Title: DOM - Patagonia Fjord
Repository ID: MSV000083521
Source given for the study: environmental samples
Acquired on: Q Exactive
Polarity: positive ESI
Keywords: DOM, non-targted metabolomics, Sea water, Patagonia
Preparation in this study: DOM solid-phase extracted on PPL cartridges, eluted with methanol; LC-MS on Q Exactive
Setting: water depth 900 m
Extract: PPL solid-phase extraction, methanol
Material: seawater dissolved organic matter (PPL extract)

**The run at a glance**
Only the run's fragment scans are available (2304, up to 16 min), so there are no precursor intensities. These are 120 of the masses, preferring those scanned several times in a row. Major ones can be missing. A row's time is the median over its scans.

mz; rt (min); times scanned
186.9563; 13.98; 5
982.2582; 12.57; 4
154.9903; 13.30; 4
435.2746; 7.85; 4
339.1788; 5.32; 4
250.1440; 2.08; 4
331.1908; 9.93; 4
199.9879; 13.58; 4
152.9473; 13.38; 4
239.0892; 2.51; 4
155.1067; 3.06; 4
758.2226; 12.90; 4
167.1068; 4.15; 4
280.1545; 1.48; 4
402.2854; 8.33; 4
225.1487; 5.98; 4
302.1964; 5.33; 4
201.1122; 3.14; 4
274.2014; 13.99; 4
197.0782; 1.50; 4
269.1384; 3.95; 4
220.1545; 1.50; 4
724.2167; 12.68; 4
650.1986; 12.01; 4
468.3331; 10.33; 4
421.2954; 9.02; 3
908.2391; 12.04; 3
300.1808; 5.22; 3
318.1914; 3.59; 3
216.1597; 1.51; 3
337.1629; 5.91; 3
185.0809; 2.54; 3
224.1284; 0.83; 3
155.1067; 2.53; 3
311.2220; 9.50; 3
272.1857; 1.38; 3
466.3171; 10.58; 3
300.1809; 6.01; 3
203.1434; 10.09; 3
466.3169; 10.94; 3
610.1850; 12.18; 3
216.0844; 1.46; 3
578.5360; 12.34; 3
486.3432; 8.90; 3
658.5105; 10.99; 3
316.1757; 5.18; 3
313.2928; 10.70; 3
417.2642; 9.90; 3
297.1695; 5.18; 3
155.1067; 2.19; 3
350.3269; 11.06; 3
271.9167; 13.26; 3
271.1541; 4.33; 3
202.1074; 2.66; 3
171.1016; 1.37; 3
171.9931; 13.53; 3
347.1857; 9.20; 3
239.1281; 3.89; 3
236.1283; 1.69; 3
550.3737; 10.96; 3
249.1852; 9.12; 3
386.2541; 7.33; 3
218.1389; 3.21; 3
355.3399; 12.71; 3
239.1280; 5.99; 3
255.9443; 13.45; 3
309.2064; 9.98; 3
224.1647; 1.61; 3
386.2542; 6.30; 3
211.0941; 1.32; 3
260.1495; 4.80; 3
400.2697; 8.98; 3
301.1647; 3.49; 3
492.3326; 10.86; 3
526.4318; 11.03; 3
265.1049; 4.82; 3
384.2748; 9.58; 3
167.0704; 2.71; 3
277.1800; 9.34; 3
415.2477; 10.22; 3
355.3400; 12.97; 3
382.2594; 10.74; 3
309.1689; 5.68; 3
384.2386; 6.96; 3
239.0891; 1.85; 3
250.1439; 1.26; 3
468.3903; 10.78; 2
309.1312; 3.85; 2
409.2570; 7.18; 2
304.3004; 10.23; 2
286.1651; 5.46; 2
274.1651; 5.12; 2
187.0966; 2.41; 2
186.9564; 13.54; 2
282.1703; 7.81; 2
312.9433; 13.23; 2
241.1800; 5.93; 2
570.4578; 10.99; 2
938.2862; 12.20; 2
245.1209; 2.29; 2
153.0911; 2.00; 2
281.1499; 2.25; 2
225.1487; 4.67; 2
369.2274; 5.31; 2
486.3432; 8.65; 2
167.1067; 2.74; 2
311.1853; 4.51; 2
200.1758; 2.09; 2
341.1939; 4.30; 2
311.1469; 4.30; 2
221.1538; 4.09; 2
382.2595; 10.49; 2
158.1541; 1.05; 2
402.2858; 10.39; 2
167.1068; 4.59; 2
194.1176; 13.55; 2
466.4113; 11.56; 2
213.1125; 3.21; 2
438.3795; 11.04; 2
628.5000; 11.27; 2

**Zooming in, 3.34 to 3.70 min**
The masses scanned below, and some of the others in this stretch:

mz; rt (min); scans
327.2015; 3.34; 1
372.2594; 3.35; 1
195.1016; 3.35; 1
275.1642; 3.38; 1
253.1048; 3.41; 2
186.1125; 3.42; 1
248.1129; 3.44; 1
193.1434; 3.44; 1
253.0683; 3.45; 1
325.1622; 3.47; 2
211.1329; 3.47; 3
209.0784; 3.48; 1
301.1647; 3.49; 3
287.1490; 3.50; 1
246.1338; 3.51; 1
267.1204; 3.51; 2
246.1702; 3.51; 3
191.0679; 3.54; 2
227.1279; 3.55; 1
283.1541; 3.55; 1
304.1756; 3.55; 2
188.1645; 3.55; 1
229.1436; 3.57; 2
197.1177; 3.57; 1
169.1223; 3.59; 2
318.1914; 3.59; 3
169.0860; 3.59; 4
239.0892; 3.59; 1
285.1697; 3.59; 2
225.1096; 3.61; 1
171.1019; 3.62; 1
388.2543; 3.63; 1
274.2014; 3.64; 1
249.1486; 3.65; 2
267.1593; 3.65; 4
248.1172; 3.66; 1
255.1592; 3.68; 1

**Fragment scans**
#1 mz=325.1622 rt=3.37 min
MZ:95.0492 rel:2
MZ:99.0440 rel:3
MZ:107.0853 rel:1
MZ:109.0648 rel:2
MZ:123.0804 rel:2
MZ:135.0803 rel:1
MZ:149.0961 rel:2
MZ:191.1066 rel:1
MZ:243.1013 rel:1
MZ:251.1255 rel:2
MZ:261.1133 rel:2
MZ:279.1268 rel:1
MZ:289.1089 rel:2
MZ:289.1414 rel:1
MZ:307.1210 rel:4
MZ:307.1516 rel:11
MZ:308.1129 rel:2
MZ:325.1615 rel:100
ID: Tentative composition C15H26NaO6+. Estimated probability 0.83.
Annotated peaks:
95.0492 C6H7O+
99.0440 C5H7O2+
107.0853 C8H11+
109.0648 C7H9O+
191.1066 C12H15O2+
251.1255 C12H20NaO4+ (C3H6O2 lost)
307.1516 C15H24NaO5+ (H2O lost)
325.1615 C15H26NaO6+ (precursor)

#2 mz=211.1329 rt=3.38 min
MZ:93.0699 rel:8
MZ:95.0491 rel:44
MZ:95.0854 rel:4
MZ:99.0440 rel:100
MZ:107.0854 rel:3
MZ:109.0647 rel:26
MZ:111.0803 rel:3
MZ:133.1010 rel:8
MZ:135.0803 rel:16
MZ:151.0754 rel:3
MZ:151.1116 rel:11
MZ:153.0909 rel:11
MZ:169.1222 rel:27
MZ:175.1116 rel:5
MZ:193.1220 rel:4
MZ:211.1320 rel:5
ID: The ion is C12H19O3+. Estimated probability 1.00.
Annotated peaks:
93.0699 C7H9+ (C5H10O3 lost)
95.0491 C6H7O+ (C6H12O2 lost)
99.0440 C5H7O2+ (C7H12O lost)
109.0647 C7H9O+ (C5H10O2 lost)
151.1116 C10H15O+ (C2H4O2 lost)
153.0909 C9H13O2+ (C3H6O lost)
169.1222 C10H17O2+ (C2H2O lost)
175.1116 C12H15O+ (2 H2O lost)
211.1320 C12H19O3+ (precursor)

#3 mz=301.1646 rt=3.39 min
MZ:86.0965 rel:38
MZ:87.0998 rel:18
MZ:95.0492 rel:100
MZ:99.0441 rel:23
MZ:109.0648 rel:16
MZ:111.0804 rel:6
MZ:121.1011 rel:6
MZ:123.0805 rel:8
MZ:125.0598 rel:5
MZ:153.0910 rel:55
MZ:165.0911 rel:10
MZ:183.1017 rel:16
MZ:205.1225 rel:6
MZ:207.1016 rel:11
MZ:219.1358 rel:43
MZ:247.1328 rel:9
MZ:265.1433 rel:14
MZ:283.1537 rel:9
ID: Precursor loses 2 H2O to 265.1433. Low-mass fragments fit 125.0598 C7H9O2+, 111.0804 C7H11O+, 109.0648 C7H9O+, 99.0441 C5H7O2+, 95.0492 C6H7O+, 86.0965 C5H12N+.

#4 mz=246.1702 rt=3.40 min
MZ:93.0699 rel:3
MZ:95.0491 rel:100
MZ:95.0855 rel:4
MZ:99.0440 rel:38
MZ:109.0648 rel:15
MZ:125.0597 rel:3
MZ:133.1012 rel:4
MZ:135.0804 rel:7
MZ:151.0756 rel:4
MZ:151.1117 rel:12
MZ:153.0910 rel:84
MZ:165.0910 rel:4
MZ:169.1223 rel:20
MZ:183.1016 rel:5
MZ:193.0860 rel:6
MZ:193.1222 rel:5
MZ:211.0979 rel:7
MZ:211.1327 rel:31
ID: Likely formula C12H20O4 ([M+NH4]+, ion C12H24NO4+). Estimated probability 0.97.
Structure candidates for C12H20O4 [M+NH4]+, most likely first:
CC(=O)CCC(=O)CCCCCCC(=O)O (in silico): 11%
not listed: 89%
Annotated peaks:
95.0491 C6H7O+
95.0855 C7H11+ (C5H13NO4 lost)
99.0440 C5H7O2+ (C7H17NO2 lost)
109.0648 C7H9O+
151.1117 C10H15O+
153.0910 C9H13O2+
169.1223 C10H17O2+ (C2H7NO2 lost)
183.1016 C10H15O3+
193.1222 C12H17O2+ (2 H2O + NH3 lost)
211.1327 C12H19O3+ (H2O + NH3 lost)

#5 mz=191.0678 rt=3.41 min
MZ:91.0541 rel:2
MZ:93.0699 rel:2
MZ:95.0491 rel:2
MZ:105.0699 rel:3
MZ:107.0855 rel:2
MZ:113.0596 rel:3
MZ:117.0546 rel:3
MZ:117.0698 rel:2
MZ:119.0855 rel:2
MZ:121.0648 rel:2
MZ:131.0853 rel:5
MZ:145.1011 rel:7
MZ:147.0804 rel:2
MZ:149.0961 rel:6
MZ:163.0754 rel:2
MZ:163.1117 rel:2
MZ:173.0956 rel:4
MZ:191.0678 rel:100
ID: The ion is C9H12NaO3+. Another ion of the same compound would help confirm this.

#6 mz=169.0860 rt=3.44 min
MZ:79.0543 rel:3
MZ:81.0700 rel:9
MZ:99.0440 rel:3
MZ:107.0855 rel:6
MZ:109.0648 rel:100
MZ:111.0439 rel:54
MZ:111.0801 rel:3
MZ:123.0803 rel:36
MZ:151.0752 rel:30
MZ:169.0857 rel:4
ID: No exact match. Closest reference: 3-hydroxy-4,6-nonadienoic acid, CCC=CC=CC(O)CC(=O)O ([M+H-H2O]+ 153.0910), shifted by +15.9949 (+O). That gives C9H13O3+. The formula is firmer than the structure.
Annotated peaks:
79.0543 C6H7+ (C3H6O3 lost)
81.0700 C6H9+ (C3H4O3 lost)
99.0440 C5H7O2+ (C4H6O lost)
107.0855 C8H11+ (CH2O3 lost)
109.0648 C7H9O+ (C2H4O2 lost)
111.0439 C6H7O2+ (C3H6O lost)
111.0801 C7H11O+ (C2H2O2 lost)
151.0752 C9H11O2+ (H2O lost)
169.0857 C9H13O3+ (precursor)

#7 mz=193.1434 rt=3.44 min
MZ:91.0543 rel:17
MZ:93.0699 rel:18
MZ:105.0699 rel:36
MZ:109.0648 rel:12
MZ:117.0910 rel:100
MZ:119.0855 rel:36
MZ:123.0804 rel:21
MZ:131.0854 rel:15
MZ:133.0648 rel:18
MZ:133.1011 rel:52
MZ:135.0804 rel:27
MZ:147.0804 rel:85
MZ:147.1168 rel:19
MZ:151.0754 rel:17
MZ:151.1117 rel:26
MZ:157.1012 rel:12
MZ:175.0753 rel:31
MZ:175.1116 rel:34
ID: Likely formula C9H20O4 ([M+H]+, ion C9H21O4+). Some main peaks are unassigned, so the spectrum may be mixed.

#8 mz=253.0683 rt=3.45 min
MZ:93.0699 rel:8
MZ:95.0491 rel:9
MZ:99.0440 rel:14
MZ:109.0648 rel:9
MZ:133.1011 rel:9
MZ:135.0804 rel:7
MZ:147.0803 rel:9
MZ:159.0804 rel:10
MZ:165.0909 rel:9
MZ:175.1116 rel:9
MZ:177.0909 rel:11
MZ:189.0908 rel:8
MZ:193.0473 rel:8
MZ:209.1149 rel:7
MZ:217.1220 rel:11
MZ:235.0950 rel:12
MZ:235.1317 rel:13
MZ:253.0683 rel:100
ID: The ion is C10H14NaO6+. Another ion of the same compound would help confirm this.

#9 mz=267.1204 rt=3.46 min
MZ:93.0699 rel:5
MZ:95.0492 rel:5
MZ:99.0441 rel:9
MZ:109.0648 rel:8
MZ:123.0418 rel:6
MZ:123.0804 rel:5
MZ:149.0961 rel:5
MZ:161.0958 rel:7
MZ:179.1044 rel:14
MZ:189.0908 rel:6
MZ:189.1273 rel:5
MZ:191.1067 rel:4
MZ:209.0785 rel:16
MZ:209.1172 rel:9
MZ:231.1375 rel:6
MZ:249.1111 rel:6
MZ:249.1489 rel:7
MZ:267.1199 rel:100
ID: Tentative composition C12H20NaO5+. Estimated probability 0.81.
Annotated peaks:
93.0699 C7H9+ (C5H11NaO5 lost)
95.0492 C6H7O+ (C6H13NaO4 lost)
99.0441 C5H7O2+ (C7H13NaO3 lost)
109.0648 C7H9O+ (C5H11NaO4 lost)
123.0418 C5H8NaO2+ (C7H12O3 lost)
161.0958 C11H13O+
179.1044 C9H16NaO2+ (C3H4O3 lost)
189.0908 C12H13O2+
191.1067 C12H15O2+
209.0785 C9H14NaO4+ (C3H6O lost)
209.1172 C12H17O3+
267.1199 C12H20NaO5+ (precursor)

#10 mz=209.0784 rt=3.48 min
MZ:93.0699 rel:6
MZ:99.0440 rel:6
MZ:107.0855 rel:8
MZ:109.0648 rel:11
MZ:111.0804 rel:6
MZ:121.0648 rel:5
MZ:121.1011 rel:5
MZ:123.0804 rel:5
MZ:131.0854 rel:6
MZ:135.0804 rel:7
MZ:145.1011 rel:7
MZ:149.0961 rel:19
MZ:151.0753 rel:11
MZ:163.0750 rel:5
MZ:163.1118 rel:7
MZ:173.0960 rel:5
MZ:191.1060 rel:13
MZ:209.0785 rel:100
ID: Tentative composition C9H14NaO4+. Possibly formed in the source. Estimated probability 0.80.
Annotated peaks:
93.0699 C7H9+ (C2H5NaO4 lost)
99.0440 C5H7O2+ (C4H7NaO2 lost)
107.0855 C8H11+ (CH3NaO4 lost)
109.0648 C7H9O+ (C2H5NaO3 lost)
111.0804 C7H11O+ (C2H3NaO3 lost)
151.0753 C9H11O2+
209.0785 C9H14NaO4+ (precursor)

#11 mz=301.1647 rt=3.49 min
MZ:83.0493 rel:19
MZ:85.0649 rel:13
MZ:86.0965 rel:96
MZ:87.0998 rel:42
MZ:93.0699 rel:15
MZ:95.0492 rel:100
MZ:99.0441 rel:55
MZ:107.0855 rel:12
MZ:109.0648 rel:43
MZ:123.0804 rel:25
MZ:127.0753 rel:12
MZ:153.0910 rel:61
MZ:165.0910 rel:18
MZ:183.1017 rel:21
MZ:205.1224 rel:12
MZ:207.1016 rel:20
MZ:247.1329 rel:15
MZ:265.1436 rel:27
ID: Precursor loses 2 H2O to 265.1436, 3 H2O to 247.1329. Low-mass fragments fit 127.0753 C7H11O2+, 109.0648 C7H9O+, 107.0855 C8H11+, 99.0441 C5H7O2+, 95.0492 C6H7O+, 93.0699 C7H9+, 86.0965 C5H12N+, 85.0649 C5H9O+, 83.0493 C5H7O+.

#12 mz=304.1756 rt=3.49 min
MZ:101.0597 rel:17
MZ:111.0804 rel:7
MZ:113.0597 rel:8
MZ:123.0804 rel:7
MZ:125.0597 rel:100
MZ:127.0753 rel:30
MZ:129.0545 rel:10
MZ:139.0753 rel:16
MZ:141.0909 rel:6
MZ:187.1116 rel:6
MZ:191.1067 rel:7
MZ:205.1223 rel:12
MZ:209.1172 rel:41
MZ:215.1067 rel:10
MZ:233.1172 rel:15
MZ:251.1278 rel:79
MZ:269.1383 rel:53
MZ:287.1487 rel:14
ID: Likely formula C14H22O6 ([M+NH4]+, ion C14H26NO6+). Estimated probability 0.98.
Annotated peaks:
101.0597 C5H9O2+
111.0804 C7H11O+ (C7H15NO5 lost)
113.0597 C6H9O2+ (C8H17NO4 lost)
125.0597 C7H9O2+ (C7H17NO4 lost)
127.0753 C7H11O2+ (C7H15NO4 lost)
129.0545 C6H9O3+ (C8H17NO3 lost)
139.0753 C8H11O2+ (C6H15NO4 lost)
141.0909 C8H13O2+ (C6H13NO4 lost)
187.1116 C13H15O+
191.1067 C12H15O2+
205.1223 C13H17O2+
209.1172 C12H17O3+
215.1067 C14H15O2+
233.1172 C14H17O3+
251.1278 C14H19O4+ (2 H2O + NH3 lost)
269.1383 C14H21O5+ (H2O + NH3 lost)
287.1487 C14H23O6+ (NH3 lost)

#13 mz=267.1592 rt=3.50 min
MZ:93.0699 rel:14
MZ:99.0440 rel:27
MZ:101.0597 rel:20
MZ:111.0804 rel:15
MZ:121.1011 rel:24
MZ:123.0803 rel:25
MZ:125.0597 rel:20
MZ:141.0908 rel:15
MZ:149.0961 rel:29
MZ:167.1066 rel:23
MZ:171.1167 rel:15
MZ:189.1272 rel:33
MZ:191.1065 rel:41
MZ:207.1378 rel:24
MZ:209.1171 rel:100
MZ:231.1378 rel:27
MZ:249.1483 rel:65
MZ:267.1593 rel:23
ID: The ion is C15H23O4+. Estimated probability 1.00.
Annotated peaks:
93.0699 C7H9+ (C8H14O4 lost)
99.0440 C5H7O2+ (C10H16O2 lost)
101.0597 C5H9O2+ (C10H14O2 lost)
111.0804 C7H11O+ (C8H12O3 lost)
125.0597 C7H9O2+ (C8H14O2 lost)
141.0908 C8H13O2+ (C7H10O2 lost)
167.1066 C10H15O2+ (C5H8O2 lost)
171.1167 C13H15+
189.1272 C13H17O+ (C2H6O3 lost)
191.1065 C12H15O2+ (C3H8O2 lost)
207.1378 C13H19O2+ (C2H4O2 lost)
209.1171 C12H17O3+ (C3H6O lost)
231.1378 C15H19O2+ (2 H2O lost)
249.1483 C15H21O3+ (H2O lost)
267.1593 C15H23O4+ (precursor)

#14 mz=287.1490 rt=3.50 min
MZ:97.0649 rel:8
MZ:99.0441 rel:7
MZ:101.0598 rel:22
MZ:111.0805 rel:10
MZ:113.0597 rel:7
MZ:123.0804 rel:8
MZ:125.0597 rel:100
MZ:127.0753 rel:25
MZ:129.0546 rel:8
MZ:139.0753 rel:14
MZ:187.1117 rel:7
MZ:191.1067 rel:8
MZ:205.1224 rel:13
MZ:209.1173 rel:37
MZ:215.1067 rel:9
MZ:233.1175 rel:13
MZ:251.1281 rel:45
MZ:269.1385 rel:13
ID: Comes out with scan 12, and together they fit one molecule, C14H22O6, as [M+NH4]+ there and [M+H]+ here. That would make the ion C14H23O6+.
Annotated peaks:
97.0649 C6H9O+ (C8H14O5 lost)
99.0441 C5H7O2+ (C9H16O4 lost)
101.0598 C5H9O2+ (C9H14O4 lost)
111.0805 C7H11O+ (C7H12O5 lost)
113.0597 C6H9O2+ (C8H14O4 lost)
125.0597 C7H9O2+ (C7H14O4 lost)
127.0753 C7H11O2+ (C7H12O4 lost)
129.0546 C6H9O3+ (C8H14O3 lost)
139.0753 C8H11O2+ (C6H12O4 lost)
187.1117 C13H15O+
191.1067 C12H15O2+
205.1224 C13H17O2+
209.1173 C12H17O3+ (C2H6O3 lost)
215.1067 C14H15O2+
233.1175 C14H17O3+ (3 H2O lost)
251.1281 C14H19O4+ (2 H2O lost)
269.1385 C14H21O5+ (H2O lost)

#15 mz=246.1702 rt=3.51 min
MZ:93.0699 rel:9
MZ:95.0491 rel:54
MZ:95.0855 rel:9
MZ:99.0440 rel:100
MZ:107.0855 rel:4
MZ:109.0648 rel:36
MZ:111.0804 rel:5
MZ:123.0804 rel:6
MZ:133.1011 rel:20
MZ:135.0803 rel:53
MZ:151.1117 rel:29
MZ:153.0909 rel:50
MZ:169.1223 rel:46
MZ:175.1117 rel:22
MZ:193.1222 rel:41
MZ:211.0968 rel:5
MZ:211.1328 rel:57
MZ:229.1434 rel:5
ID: The ion is C12H24NO4+. Estimated probability 1.00.
Annotated peaks:
93.0699 C7H9+
95.0491 C6H7O+
95.0855 C7H11+ (C5H13NO4 lost)
99.0440 C5H7O2+ (C7H17NO2 lost)
107.0855 C8H11+
109.0648 C7H9O+
111.0804 C7H11O+ (C5H13NO3 lost)
151.1117 C10H15O+
153.0909 C9H13O2+
169.1223 C10H17O2+ (C2H7NO2 lost)
175.1117 C12H15O+
193.1222 C12H17O2+ (2 H2O + NH3 lost)
211.1328 C12H19O3+ (H2O + NH3 lost)
229.1434 C12H21O4+ (NH3 lost)

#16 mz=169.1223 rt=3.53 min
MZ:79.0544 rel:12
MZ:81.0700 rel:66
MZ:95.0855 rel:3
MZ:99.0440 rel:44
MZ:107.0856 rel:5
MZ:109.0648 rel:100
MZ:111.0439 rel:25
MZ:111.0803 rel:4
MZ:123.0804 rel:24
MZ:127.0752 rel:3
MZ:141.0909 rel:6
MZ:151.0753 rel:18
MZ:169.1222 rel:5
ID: Likely formula C10H16O2 ([M+H]+, ion C10H17O2+). Estimated probability 0.89.
Structure candidates for C10H16O2 [M+H]+, most likely first:
diosphenol, CC1=C(O)C(=O)C(C(C)C)CC1: 5%
Geranic acid, CC(C)=CCCC(C)=CC(=O)O: 5%
Massoia lactone, CCCCCC1CC=CC(=O)O1: 4%
not listed: 86%
Annotated peaks:
79.0544 C6H7+ (C4H10O2 lost)
81.0700 C6H9+ (C4H8O2 lost)
99.0440 C5H7O2+ (C5H10 lost)
107.0856 C8H11+ (C2H6O2 lost)
109.0648 C7H9O+ (C3H8O lost)
111.0439 C6H7O2+ (C4H10 lost)
111.0803 C7H11O+ (C3H6O lost)
141.0909 C8H13O2+ (C2H4 lost)
169.1222 C10H17O2+ (precursor)

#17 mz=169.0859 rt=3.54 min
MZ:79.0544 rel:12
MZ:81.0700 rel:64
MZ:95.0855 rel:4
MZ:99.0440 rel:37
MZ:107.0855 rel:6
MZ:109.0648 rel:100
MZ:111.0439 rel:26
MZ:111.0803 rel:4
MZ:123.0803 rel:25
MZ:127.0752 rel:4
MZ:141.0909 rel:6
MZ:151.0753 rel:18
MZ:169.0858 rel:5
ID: The ion is C9H13O3+. Estimated probability 0.99.
Annotated peaks:
79.0544 C6H7+ (C3H6O3 lost)
81.0700 C6H9+ (C3H4O3 lost)
99.0440 C5H7O2+ (C4H6O lost)
107.0855 C8H11+ (CH2O3 lost)
109.0648 C7H9O+ (C2H4O2 lost)
111.0439 C6H7O2+ (C3H6O lost)
141.0909 C8H13O2+ (CO lost)
151.0753 C9H11O2+ (H2O lost)
169.0858 C9H13O3+ (precursor)

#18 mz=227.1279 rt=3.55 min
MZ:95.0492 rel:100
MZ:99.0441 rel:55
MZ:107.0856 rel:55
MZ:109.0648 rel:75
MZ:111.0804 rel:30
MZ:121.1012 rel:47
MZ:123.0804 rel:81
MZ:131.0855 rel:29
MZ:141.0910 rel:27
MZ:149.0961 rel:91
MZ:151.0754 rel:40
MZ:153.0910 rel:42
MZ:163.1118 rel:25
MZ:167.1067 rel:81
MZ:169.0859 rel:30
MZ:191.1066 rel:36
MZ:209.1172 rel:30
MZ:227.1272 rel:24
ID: The ion is C12H19O4+. Estimated probability 1.00.
Annotated peaks:
95.0492 C6H7O+ (C6H12O3 lost)
99.0441 C5H7O2+ (C7H12O2 lost)
107.0856 C8H11+ (C4H8O4 lost)
109.0648 C7H9O+ (C5H10O3 lost)
111.0804 C7H11O+ (C5H8O3 lost)
131.0855 C10H11+
141.0910 C8H13O2+ (C4H6O2 lost)
151.0754 C9H11O2+ (C3H8O2 lost)
153.0910 C9H13O2+ (C3H6O2 lost)
163.1118 C11H15O+ (CH2O2 + H2O lost)
167.1067 C10H15O2+ (C2H4O2 lost)
169.0859 C9H13O3+ (C3H6O lost)
191.1066 C12H15O2+ (2 H2O lost)
209.1172 C12H17O3+ (H2O lost)
227.1272 C12H19O4+ (precursor)

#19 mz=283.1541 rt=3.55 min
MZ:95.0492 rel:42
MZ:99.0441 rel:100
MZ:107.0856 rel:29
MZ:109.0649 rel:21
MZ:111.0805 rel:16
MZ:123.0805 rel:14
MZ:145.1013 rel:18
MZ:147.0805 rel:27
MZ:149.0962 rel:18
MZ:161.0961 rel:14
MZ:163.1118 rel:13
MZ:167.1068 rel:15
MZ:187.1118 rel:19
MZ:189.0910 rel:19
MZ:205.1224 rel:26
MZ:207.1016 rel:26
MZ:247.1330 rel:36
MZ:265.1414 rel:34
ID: The ion is C15H23O5+. Estimated probability 1.00.
Annotated peaks:
95.0492 C6H7O+ (C9H16O4 lost)
99.0441 C5H7O2+ (C10H16O3 lost)
107.0856 C8H11+ (C7H12O5 lost)
109.0649 C7H9O+ (C8H14O4 lost)
111.0805 C7H11O+ (C8H12O4 lost)
147.0805 C10H11O+ (C5H12O4 lost)
161.0961 C11H13O+ (C4H10O4 lost)
163.1118 C11H15O+ (C4H8O4 lost)
167.1068 C10H15O2+ (C5H8O3 lost)
187.1118 C13H15O+
189.0910 C12H13O2+
205.1224 C13H17O2+ (C2H6O3 lost)
207.1016 C12H15O3+ (C3H8O2 lost)
247.1330 C15H19O3+ (2 H2O lost)

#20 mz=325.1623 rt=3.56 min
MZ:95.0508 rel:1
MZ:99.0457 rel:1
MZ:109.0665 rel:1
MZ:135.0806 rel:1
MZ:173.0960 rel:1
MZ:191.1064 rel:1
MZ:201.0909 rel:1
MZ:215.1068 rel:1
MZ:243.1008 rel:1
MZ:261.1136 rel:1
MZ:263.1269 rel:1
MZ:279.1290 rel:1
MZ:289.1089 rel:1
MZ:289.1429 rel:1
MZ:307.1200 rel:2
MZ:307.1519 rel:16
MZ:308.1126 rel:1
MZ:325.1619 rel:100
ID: The ion is C15H26NaO6+. Estimated probability 0.92.
Annotated peaks:
173.0960 C12H13O+
307.1519 C15H24NaO5+ (H2O lost)
325.1619 C15H26NaO6+ (precursor)

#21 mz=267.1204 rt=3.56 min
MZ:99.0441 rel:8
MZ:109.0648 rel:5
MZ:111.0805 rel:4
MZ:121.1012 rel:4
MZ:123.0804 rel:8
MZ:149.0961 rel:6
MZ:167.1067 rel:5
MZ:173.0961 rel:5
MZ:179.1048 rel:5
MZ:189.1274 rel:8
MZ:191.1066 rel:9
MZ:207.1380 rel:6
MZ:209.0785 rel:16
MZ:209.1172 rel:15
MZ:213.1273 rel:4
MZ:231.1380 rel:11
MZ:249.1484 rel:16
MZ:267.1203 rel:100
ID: Likely formula C12H20O5 ([M+Na]+, ion C12H20NaO5+). Estimated probability 0.74.
Annotated peaks:
99.0441 C5H7O2+ (C7H13NaO3 lost)
109.0648 C7H9O+ (C5H11NaO4 lost)
111.0805 C7H11O+ (C5H9NaO4 lost)
167.1067 C10H15O2+ (C2H5NaO3 lost)
173.0961 C12H13O+
179.1048 C9H16NaO2+ (C3H4O3 lost)
191.1066 C12H15O2+
209.0785 C9H14NaO4+ (C3H6O lost)
209.1172 C12H17O3+
267.1203 C12H20NaO5+ (precursor)

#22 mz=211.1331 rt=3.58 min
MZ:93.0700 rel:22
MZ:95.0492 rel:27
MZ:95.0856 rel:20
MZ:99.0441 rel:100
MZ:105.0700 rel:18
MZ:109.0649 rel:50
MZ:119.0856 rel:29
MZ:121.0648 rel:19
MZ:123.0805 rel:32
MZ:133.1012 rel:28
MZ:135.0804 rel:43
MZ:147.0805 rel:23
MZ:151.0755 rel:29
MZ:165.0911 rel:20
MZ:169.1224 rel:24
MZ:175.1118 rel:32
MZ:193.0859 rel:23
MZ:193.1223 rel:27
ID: The ion is C12H19O3+. Estimated probability 1.00.
Annotated peaks:
93.0700 C7H9+ (C5H10O3 lost)
95.0492 C6H7O+ (C6H12O2 lost)
95.0856 C7H11+ (C5H8O3 lost)
99.0441 C5H7O2+ (C7H12O lost)
105.0700 C8H9+ (C4H10O3 lost)
109.0649 C7H9O+ (C5H10O2 lost)
119.0856 C9H11+ (C3H8O3 lost)
147.0805 C10H11O+
151.0755 C9H11O2+ (C3H8O lost)
165.0911 C10H13O2+ (C2H6O lost)
169.1224 C10H17O2+ (C2H2O lost)
175.1118 C12H15O+ (2 H2O lost)
193.1223 C12H17O2+ (H2O lost)

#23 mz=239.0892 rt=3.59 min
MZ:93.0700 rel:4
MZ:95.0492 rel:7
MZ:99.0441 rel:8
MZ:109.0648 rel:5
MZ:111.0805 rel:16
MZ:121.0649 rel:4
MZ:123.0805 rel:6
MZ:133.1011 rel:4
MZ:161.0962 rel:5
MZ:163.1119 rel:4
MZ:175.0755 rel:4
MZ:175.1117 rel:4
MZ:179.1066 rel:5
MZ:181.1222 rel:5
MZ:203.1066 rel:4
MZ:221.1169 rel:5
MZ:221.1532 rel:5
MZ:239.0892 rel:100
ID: Likely formula C10H16O5 ([M+Na]+, ion C10H16NaO5+). Estimated probability 0.83.
Annotated peaks:
93.0700 C7H9+ (C3H7NaO5 lost)
95.0492 C6H7O+ (C4H9NaO4 lost)
99.0441 C5H7O2+ (C5H9NaO3 lost)
109.0648 C7H9O+ (C3H7NaO4 lost)
111.0805 C7H11O+ (C3H5NaO4 lost)
239.0892 C10H16NaO5+ (precursor)

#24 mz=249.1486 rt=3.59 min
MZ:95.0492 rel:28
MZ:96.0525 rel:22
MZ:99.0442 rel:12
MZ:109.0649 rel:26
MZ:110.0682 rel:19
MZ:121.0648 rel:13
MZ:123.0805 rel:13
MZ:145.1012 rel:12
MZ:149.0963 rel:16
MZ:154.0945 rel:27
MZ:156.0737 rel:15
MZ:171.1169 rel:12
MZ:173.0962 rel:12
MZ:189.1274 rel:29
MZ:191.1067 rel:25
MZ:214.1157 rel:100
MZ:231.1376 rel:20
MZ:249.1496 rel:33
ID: Likely formula C15H20O3 ([M+H]+, ion C15H21O3+). Estimated probability 0.82.
Annotated peaks:
95.0492 C6H7O+ (C9H14O2 lost)
99.0442 C5H7O2+ (C10H14O lost)
109.0649 C7H9O+ (C8H12O2 lost)
171.1169 C13H15+ (C2H6O3 lost)
173.0962 C12H13O+ (C3H8O2 lost)
189.1274 C13H17O+ (C2H4O2 lost)
191.1067 C12H15O2+ (C3H6O lost)
231.1376 C15H19O2+ (H2O lost)
249.1496 C15H21O3+ (precursor)

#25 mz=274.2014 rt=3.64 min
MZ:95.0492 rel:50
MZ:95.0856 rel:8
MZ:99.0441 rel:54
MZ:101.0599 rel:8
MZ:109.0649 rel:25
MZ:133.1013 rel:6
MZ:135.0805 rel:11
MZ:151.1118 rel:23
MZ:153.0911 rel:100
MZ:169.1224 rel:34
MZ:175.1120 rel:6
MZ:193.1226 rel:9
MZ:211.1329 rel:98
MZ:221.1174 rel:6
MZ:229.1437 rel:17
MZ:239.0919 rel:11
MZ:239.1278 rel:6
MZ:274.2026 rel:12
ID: Tentative composition C14H28NO4+. A better scan would help confirm this. Estimated probability 0.84.
Annotated peaks:
95.0492 C6H7O+
95.0856 C7H11+ (C7H17NO4 lost)
99.0441 C5H7O2+ (C9H21NO2 lost)
101.0599 C5H9O2+ (C9H19NO2 lost)
109.0649 C7H9O+
169.1224 C10H17O2+ (C4H11NO2 lost)
175.1120 C12H15O+
193.1226 C12H17O2+
211.1329 C12H19O3+
229.1437 C12H21O4+ (C2H7N lost)
274.2026 C14H28NO4+ (precursor)

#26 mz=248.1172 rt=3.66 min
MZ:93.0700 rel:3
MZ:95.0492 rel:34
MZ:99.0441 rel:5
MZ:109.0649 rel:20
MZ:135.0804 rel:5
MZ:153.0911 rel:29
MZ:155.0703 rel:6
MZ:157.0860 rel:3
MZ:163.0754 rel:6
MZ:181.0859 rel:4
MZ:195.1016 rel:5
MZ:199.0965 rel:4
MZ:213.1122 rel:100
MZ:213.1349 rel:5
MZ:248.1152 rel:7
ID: Low-mass fragments fit 109.0649 C7H9O+, 95.0492 C6H7O+.

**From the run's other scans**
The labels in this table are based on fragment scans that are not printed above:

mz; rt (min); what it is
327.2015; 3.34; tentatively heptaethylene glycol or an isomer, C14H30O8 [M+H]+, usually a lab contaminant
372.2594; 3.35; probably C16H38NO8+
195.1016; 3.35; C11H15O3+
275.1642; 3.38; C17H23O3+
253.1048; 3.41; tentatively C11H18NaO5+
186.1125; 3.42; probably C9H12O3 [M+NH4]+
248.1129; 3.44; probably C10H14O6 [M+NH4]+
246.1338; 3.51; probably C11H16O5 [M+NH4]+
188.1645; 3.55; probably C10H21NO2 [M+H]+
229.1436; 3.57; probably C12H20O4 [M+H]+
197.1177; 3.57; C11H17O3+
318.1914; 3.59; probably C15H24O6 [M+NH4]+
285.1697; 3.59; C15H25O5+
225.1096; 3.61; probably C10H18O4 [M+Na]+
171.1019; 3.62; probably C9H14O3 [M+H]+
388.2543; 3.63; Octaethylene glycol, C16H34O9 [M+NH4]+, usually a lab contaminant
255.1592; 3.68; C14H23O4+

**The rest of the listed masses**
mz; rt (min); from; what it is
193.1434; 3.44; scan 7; probably C9H20O4 [M+H]+ (the spectrum may be mixed)
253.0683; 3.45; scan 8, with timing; probably [M+Na]+ of the molecule that gives 248.1129 (C10H14O6)
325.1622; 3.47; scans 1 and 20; tentatively C15H26NaO6+
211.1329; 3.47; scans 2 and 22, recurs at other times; C12H19O3+ (perhaps background, or a peak's tail)
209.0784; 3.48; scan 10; tentatively C9H14NaO4+
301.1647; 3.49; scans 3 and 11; unassigned
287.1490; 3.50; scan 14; probably C14H22O6 [M+H]+
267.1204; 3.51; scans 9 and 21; probably C12H20O5 [M+Na]+
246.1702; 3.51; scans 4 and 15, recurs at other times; probably C12H20O4 [M+NH4]+ (perhaps background, or a peak's tail)
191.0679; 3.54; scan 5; probably C9H12NaO3+
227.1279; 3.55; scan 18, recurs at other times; C12H19O4+ (perhaps background, or a peak's tail)
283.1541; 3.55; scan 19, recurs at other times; C15H23O5+ (perhaps background, or a peak's tail)
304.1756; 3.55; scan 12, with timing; probably [M+NH4]+ of the molecule that gives 287.1490 (C14H22O6)
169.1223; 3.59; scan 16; probably C10H16O2 [M+H]+
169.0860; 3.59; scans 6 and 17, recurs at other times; C9H13O3+ (perhaps background, or a peak's tail)
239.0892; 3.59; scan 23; probably C10H16O5 [M+Na]+
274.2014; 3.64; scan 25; tentatively C14H28NO4+
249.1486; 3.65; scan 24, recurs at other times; probably C15H20O3 [M+H]+ (perhaps background, or a peak's tail)
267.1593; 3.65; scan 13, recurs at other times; C15H23O4+ (perhaps background, or a peak's tail)
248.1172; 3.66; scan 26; unassigned

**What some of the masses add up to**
- At 3.44 min, 2 masses probably come from one molecule, C10H14O6: 248.1129 [M+NH4]+ and 253.0683 [M+Na]+.
- At 3.50 min, 2 masses probably come from one molecule, C14H22O6: 287.1490 [M+H]+ and 304.1756 [M+NH4]+.